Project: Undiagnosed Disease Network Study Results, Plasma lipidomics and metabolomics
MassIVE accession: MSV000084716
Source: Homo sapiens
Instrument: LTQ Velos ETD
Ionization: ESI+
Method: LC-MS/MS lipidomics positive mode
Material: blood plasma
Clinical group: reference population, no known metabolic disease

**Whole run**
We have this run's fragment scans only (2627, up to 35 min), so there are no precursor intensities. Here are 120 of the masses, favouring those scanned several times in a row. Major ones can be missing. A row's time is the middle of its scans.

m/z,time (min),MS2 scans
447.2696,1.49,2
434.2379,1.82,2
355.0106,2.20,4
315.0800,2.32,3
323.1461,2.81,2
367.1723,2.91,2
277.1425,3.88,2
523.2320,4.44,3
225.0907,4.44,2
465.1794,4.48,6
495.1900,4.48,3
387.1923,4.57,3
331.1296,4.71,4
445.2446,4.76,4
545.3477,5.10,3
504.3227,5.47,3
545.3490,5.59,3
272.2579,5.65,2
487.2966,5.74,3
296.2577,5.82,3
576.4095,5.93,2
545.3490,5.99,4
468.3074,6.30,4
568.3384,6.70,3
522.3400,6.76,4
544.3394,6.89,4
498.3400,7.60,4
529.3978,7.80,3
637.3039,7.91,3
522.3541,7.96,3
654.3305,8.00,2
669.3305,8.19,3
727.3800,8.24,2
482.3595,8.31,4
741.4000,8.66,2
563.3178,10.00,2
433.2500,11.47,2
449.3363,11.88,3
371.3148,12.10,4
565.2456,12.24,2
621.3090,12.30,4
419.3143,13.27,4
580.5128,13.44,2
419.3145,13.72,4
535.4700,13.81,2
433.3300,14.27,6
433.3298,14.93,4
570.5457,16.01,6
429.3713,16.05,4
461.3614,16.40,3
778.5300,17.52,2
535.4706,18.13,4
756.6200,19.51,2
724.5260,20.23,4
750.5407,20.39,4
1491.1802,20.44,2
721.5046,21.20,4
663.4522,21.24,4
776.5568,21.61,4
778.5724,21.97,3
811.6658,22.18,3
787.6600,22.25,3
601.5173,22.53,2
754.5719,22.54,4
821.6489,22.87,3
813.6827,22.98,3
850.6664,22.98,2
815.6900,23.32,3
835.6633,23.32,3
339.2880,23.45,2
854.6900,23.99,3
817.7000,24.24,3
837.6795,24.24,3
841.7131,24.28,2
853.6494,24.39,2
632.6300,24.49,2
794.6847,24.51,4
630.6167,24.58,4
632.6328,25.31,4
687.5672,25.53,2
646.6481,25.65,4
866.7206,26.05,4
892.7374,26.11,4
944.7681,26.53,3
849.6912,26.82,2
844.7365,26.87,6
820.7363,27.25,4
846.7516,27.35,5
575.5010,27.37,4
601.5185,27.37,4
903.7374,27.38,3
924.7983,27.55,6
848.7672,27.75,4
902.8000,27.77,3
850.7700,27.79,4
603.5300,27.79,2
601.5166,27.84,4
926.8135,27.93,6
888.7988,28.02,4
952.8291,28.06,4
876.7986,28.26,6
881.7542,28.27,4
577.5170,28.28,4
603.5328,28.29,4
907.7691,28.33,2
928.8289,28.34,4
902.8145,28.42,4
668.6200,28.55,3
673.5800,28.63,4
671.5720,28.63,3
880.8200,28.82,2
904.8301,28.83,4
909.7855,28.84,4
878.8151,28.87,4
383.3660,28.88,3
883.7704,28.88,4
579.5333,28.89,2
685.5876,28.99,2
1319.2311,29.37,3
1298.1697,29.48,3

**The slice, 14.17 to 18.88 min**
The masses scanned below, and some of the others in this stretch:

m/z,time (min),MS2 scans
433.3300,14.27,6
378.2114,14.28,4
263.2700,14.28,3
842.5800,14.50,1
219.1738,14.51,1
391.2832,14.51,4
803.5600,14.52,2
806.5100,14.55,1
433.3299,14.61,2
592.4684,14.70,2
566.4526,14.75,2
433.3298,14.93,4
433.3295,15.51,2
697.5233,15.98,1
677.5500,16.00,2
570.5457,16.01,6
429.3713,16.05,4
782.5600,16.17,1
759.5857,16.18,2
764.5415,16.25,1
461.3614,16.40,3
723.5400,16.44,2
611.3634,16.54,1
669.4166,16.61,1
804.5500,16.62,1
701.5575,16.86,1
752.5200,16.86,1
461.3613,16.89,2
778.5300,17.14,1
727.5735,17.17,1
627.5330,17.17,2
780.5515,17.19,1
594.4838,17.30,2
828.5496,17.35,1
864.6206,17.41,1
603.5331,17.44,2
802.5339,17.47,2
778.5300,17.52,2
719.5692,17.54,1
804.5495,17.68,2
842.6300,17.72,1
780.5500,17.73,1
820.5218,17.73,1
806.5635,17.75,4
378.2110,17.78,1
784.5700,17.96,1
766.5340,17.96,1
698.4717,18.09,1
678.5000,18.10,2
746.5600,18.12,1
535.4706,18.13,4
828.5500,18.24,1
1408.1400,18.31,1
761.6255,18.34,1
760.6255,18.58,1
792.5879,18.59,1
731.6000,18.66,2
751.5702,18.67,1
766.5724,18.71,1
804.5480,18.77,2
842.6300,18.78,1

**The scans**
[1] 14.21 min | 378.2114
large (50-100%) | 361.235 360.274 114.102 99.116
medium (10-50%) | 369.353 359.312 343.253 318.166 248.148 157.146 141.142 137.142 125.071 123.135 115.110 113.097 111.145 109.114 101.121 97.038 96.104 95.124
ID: By mass alone: 125.071 C6H9N2O+, 114.102 C5H12N3+. Formula: undetermined. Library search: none.

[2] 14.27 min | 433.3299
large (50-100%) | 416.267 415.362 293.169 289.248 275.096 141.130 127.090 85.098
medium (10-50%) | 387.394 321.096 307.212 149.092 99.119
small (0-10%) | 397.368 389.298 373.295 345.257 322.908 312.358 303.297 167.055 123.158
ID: Best ion formula, uncertain: C27H45O4+. A better scan would help confirm this. Much of the strong signal is not assigned to this ion.

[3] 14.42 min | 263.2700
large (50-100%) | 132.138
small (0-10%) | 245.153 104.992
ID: Best ion formula, uncertain: C14H35N2O2+.
Peaks:
  132.138 C7H18NO+

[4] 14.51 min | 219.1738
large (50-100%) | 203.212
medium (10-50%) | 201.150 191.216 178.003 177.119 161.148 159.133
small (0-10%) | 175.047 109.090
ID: Best ion formula, uncertain: C15H23O+. A better scan would help confirm this. Much of the strong signal is not assigned to this ion.

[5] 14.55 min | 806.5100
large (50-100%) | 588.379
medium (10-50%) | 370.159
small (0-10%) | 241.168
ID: Best ion formula, uncertain: C48H69N3NaO6+. A better scan would help confirm this.
Ranked candidates for C48H69N3O6 [M+Na]+:
  Irganox 3114, CC(C)(C)c1cc(Cn2c(=O)n(Cc3cc(C(C)(C)C)c(O)c(C(C)(C)C)c3)c(=O)n(Cc3cc(C(C)(C)C)c(O)c(C(C)(C)C)c3)c2=O)cc(C(C)(C)C)c1O (28%)
  other (72%)
Peaks:
  370.159 C28H20N+
  241.168 C14H22N2Na+

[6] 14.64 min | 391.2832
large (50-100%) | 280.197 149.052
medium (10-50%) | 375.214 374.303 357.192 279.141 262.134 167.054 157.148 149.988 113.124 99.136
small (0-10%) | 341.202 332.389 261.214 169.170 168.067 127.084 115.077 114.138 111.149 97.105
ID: Best ion formula, uncertain: C24H39O4+. A better scan would help confirm this. Much of the strong signal is not assigned to this ion.

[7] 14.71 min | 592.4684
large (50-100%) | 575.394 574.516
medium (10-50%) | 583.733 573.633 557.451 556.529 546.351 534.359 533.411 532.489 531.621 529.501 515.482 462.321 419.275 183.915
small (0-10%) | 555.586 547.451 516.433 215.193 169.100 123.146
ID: Ion formula C32H67NO6P+; adduct and structure open. A better scan would help confirm this. Much of the strong signal is not assigned to this ion.

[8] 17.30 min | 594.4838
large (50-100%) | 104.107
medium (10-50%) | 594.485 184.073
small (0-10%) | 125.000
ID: Ion formula C32H69NO6P+; adduct and structure open. Likely class: Glycerophospholipids.
Peaks:
  594.485 C32H69NO6P+ (precursor)
  184.073 C5H15NO4P+
  125.000 C2H6O4P+
  104.107 C5H14NO+

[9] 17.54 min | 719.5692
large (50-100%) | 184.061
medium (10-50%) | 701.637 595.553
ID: Probably SM 34:1;O3, C39H79N2O7P, as [M+H]+. A better scan would help confirm this.

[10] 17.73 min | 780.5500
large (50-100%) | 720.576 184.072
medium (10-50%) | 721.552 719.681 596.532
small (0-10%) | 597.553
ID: PC 36:5, C44H78NO8P, [M+H]+; phosphatidylcholine by its class-specific fragments.
Peaks:
  721.552 C43H78O6P+
  184.072 C5H15NO4P+

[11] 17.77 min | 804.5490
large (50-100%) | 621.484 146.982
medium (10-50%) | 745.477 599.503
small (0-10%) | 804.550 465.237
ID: C44H80NNaO8P+; most likely C44H80NO8P as [M+Na]+. No structure assigned. Likely class: Glycerophospholipids.
Peaks:
  804.550 C44H80NNaO8P+ (precursor)
  745.477 C41H71NaO8P+
  146.982 C2H5NaO4P+

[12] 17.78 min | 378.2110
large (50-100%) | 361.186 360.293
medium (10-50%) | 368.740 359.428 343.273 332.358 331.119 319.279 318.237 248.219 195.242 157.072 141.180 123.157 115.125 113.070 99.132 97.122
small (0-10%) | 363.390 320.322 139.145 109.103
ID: Best ion formula, uncertain: C17H32NO8+. A better scan would help confirm this. Much of the strong signal is not assigned to this ion.

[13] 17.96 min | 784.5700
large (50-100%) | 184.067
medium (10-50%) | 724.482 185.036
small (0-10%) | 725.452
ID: Best ion formula, uncertain: C47H78NO8+. Much of the strong signal is not assigned to this ion.

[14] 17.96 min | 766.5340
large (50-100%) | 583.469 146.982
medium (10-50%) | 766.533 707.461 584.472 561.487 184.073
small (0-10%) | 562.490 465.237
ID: C41H78NNaO8P+; most likely C41H78NO8P as [M+Na]+. No structure assigned. Likely class: Glycerophospholipids.
Peaks:
  766.533 C41H78NNaO8P+ (precursor)
  707.461 C38H69NaO8P+
  465.237 C23H39NaO6P+
  146.982 C2H5NaO4P+

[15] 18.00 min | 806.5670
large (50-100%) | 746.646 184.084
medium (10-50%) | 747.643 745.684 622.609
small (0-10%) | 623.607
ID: Best ion formula, uncertain: C46H81NO8P+. A better scan would help confirm this. Much of the strong signal is not assigned to this ion.

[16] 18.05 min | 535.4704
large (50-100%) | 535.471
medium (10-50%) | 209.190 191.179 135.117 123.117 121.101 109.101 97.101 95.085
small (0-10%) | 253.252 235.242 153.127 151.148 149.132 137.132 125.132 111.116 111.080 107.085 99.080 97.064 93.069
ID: Ion formula C34H63O4+; adduct and structure open. Likely class: Glycerolipids.
Peaks:
  535.471 C34H63O4+ (precursor)
  253.252 C17H33O+
  235.242 C17H31+
  209.190 C14H25O+
  191.179 C14H23+
  153.127 C10H17O+
  151.148 C11H19+
  149.132 C11H17+
  137.132 C10H17+
  135.117 C10H15+
  125.132 C9H17+
  123.117 C9H15+
  121.101 C9H13+
  111.116 C8H15+
  111.080 C7H11O+
  109.101 C8H13+
  107.085 C8H11+
  99.080 C6H11O+
  97.101 C7H13+
  97.064 C6H9O+
  95.085 C7H11+
  93.069 C7H9+

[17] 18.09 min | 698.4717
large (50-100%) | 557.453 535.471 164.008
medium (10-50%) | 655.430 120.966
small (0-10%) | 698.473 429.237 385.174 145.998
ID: C36H70NNaO8P+; most likely C36H70NO8P as [M+Na]+. No structure assigned. Likely class: Glycerophospholipids.
Peaks:
  698.473 C36H70NNaO8P+ (precursor)
  655.430 C34H65NaO8P+
  557.453 C34H62NaO4+
  429.237 C20H39NaO6P+
  385.174 C17H31NaO6P+
  164.008 C2H8NNaO4P+
  145.998 C2H6NNaO3P+

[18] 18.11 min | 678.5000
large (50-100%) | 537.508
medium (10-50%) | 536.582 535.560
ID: Likely inorganic or metal-containing ion. A better scan would help confirm this.

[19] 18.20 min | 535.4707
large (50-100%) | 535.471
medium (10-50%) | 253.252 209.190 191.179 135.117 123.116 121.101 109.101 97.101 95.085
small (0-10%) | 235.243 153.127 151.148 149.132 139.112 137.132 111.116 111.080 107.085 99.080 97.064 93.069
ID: Ion formula C34H63O4+; adduct and structure open. Likely class: Glycerolipids.
Peaks:
  535.471 C34H63O4+ (precursor)
  253.252 C17H33O+
  209.190 C14H25O+
  191.179 C14H23+
  153.127 C10H17O+
  151.148 C11H19+
  149.132 C11H17+
  139.112 C9H15O+
  137.132 C10H17+
  135.117 C10H15+
  123.116 C9H15+
  121.101 C9H13+
  111.116 C8H15+
  111.080 C7H11O+
  109.101 C8H13+
  107.085 C8H11+
  99.080 C6H11O+
  97.101 C7H13+
  97.064 C6H9O+
  95.085 C7H11+
  93.069 C7H9+

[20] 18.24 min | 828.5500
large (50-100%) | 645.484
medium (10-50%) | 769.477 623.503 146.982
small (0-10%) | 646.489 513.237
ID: C46H80NNaO8P+; most likely C46H80NO8P as [M+Na]+. No structure assigned. Likely class: Glycerophospholipids.
Peaks:
  769.477 C43H71NaO8P+
  513.237 C27H39NaO6P+
  146.982 C2H5NaO4P+

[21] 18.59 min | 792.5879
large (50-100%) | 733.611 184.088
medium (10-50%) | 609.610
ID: Probably PC 38:4, C46H84NO8P, as [M+H-H2O]+.

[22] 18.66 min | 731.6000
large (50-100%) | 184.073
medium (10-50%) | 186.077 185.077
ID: Ion formula C41H84N2O6P+; adduct and structure open. Likely class: Sphingolipids.
Peaks:
  184.073 C5H15NO4P+

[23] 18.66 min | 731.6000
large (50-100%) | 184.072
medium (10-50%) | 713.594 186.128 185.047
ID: Level 3: SM 36:1;O2 | C41H83N2O6P | [M+H]+.
Peaks:
  713.594 C41H82N2O5P+
  186.128 C13H16N+

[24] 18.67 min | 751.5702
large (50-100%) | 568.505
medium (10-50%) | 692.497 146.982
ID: [M+Na]+ of SM 36:2;O2, C41H81N2O6P.
Peaks:
  692.497 C38H72NNaO6P+
  146.982 C2H5NaO4P+

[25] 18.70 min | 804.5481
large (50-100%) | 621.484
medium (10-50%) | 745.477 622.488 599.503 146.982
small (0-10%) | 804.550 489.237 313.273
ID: C44H80NNaO8P+; most likely C44H80NO8P as [M+Na]+. No structure assigned. Likely class: Glycerophospholipids.
Peaks:
  804.550 C44H80NNaO8P+ (precursor)
  745.477 C41H71NaO8P+
  599.503 C39H67O4+
  489.237 C25H39NaO6P+
  313.273 C19H37O3+
  146.982 C2H5NaO4P+

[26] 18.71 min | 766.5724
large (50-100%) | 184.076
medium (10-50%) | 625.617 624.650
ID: Ion formula C44H81NO7P+; adduct and structure open. Likely class: Glycerophospholipids.
Peaks:
  625.617 C43H79NO+•
  184.076 C12H10NO+

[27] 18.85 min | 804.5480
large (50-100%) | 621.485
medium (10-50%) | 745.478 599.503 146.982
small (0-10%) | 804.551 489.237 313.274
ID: C44H80NNaO8P+; most likely C44H80NO8P as [M+Na]+. No structure assigned. Likely class: Glycerophospholipids.
Peaks:
  804.551 C44H80NNaO8P+ (precursor)
  745.478 C41H71NaO8P+
  599.503 C39H67O4+
  489.237 C25H39NaO6P+
  313.274 C19H37O3+
  146.982 C2H5NaO4P+

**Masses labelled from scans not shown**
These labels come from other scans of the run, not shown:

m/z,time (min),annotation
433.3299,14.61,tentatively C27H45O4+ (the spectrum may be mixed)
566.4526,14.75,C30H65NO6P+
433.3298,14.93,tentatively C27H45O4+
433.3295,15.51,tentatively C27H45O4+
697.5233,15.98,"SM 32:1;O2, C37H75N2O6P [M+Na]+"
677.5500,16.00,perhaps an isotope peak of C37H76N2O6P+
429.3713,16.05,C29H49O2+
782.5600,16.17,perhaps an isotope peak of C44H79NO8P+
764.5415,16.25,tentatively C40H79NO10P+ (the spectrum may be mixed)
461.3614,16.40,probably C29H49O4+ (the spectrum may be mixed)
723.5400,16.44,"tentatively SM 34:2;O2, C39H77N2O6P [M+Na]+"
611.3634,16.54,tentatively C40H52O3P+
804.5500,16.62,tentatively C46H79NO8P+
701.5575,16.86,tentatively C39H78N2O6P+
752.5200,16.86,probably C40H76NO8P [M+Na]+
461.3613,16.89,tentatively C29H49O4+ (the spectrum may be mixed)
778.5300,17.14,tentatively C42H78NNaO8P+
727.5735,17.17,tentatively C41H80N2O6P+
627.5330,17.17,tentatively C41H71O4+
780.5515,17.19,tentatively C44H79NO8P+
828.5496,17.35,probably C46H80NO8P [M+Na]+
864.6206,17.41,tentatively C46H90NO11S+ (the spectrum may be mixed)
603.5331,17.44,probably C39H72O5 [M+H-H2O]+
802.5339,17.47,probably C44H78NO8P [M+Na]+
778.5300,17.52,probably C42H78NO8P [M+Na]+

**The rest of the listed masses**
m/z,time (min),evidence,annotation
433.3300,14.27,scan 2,tentatively C27H45O4+ (the spectrum may be mixed)
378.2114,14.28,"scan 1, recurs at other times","no label (perhaps background, or a peak's tail)"
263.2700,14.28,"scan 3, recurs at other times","tentatively C14H35N2O2+ (perhaps background, or a peak's tail)"
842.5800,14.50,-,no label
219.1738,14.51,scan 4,tentatively C15H23O+ (the spectrum may be mixed)
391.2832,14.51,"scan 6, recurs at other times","tentatively C24H39O4+ (the spectrum may be mixed) (perhaps background, or a peak's tail)"
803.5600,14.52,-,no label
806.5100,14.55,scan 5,tentatively C48H69N3NaO6+
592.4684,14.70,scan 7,probably C32H67NO6P+ (the spectrum may be mixed)
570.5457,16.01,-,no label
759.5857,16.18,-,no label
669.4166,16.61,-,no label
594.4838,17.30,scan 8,C32H69NO6P+
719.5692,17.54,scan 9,"likely SM 34:1;O3, C39H79N2O7P [M+H]+"
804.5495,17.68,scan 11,probably C44H80NO8P [M+Na]+
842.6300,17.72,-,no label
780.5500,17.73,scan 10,"PC 36:5, C44H78NO8P [M+H]+"
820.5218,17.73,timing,probably [M+K]+ of the molecule that gives 804.5495 (C44H80NO8P)
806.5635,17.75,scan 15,tentatively C46H81NO8P+ (the spectrum may be mixed)
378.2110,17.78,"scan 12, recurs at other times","tentatively C17H32NO8+ (the spectrum may be mixed) (perhaps background, or a peak's tail)"
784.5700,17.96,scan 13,tentatively C47H78NO8+ (the spectrum may be mixed)
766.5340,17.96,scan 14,probably C41H78NO8P [M+Na]+
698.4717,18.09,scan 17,probably C36H70NO8P [M+Na]+
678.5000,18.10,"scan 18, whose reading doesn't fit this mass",no label
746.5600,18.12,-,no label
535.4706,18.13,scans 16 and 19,C34H63O4+
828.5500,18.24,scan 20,probably C46H80NO8P [M+Na]+
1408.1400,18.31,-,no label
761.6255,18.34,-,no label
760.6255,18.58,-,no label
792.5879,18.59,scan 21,"likely PC 38:4, C46H84NO8P [M+H-H2O]+"
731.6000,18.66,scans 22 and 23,"SM 36:1;O2, C41H83N2O6P [M+H]+"
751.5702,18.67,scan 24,"SM 36:2;O2, C41H81N2O6P [M+Na]+"
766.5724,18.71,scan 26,C44H81NO7P+
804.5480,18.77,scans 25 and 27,probably C44H80NO8P [M+Na]+
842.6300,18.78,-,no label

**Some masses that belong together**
- At 17.68 min, 2 masses probably come from one molecule, C44H80NO8P: 804.5495 [M+Na]+ and 820.5218 [M+K]+.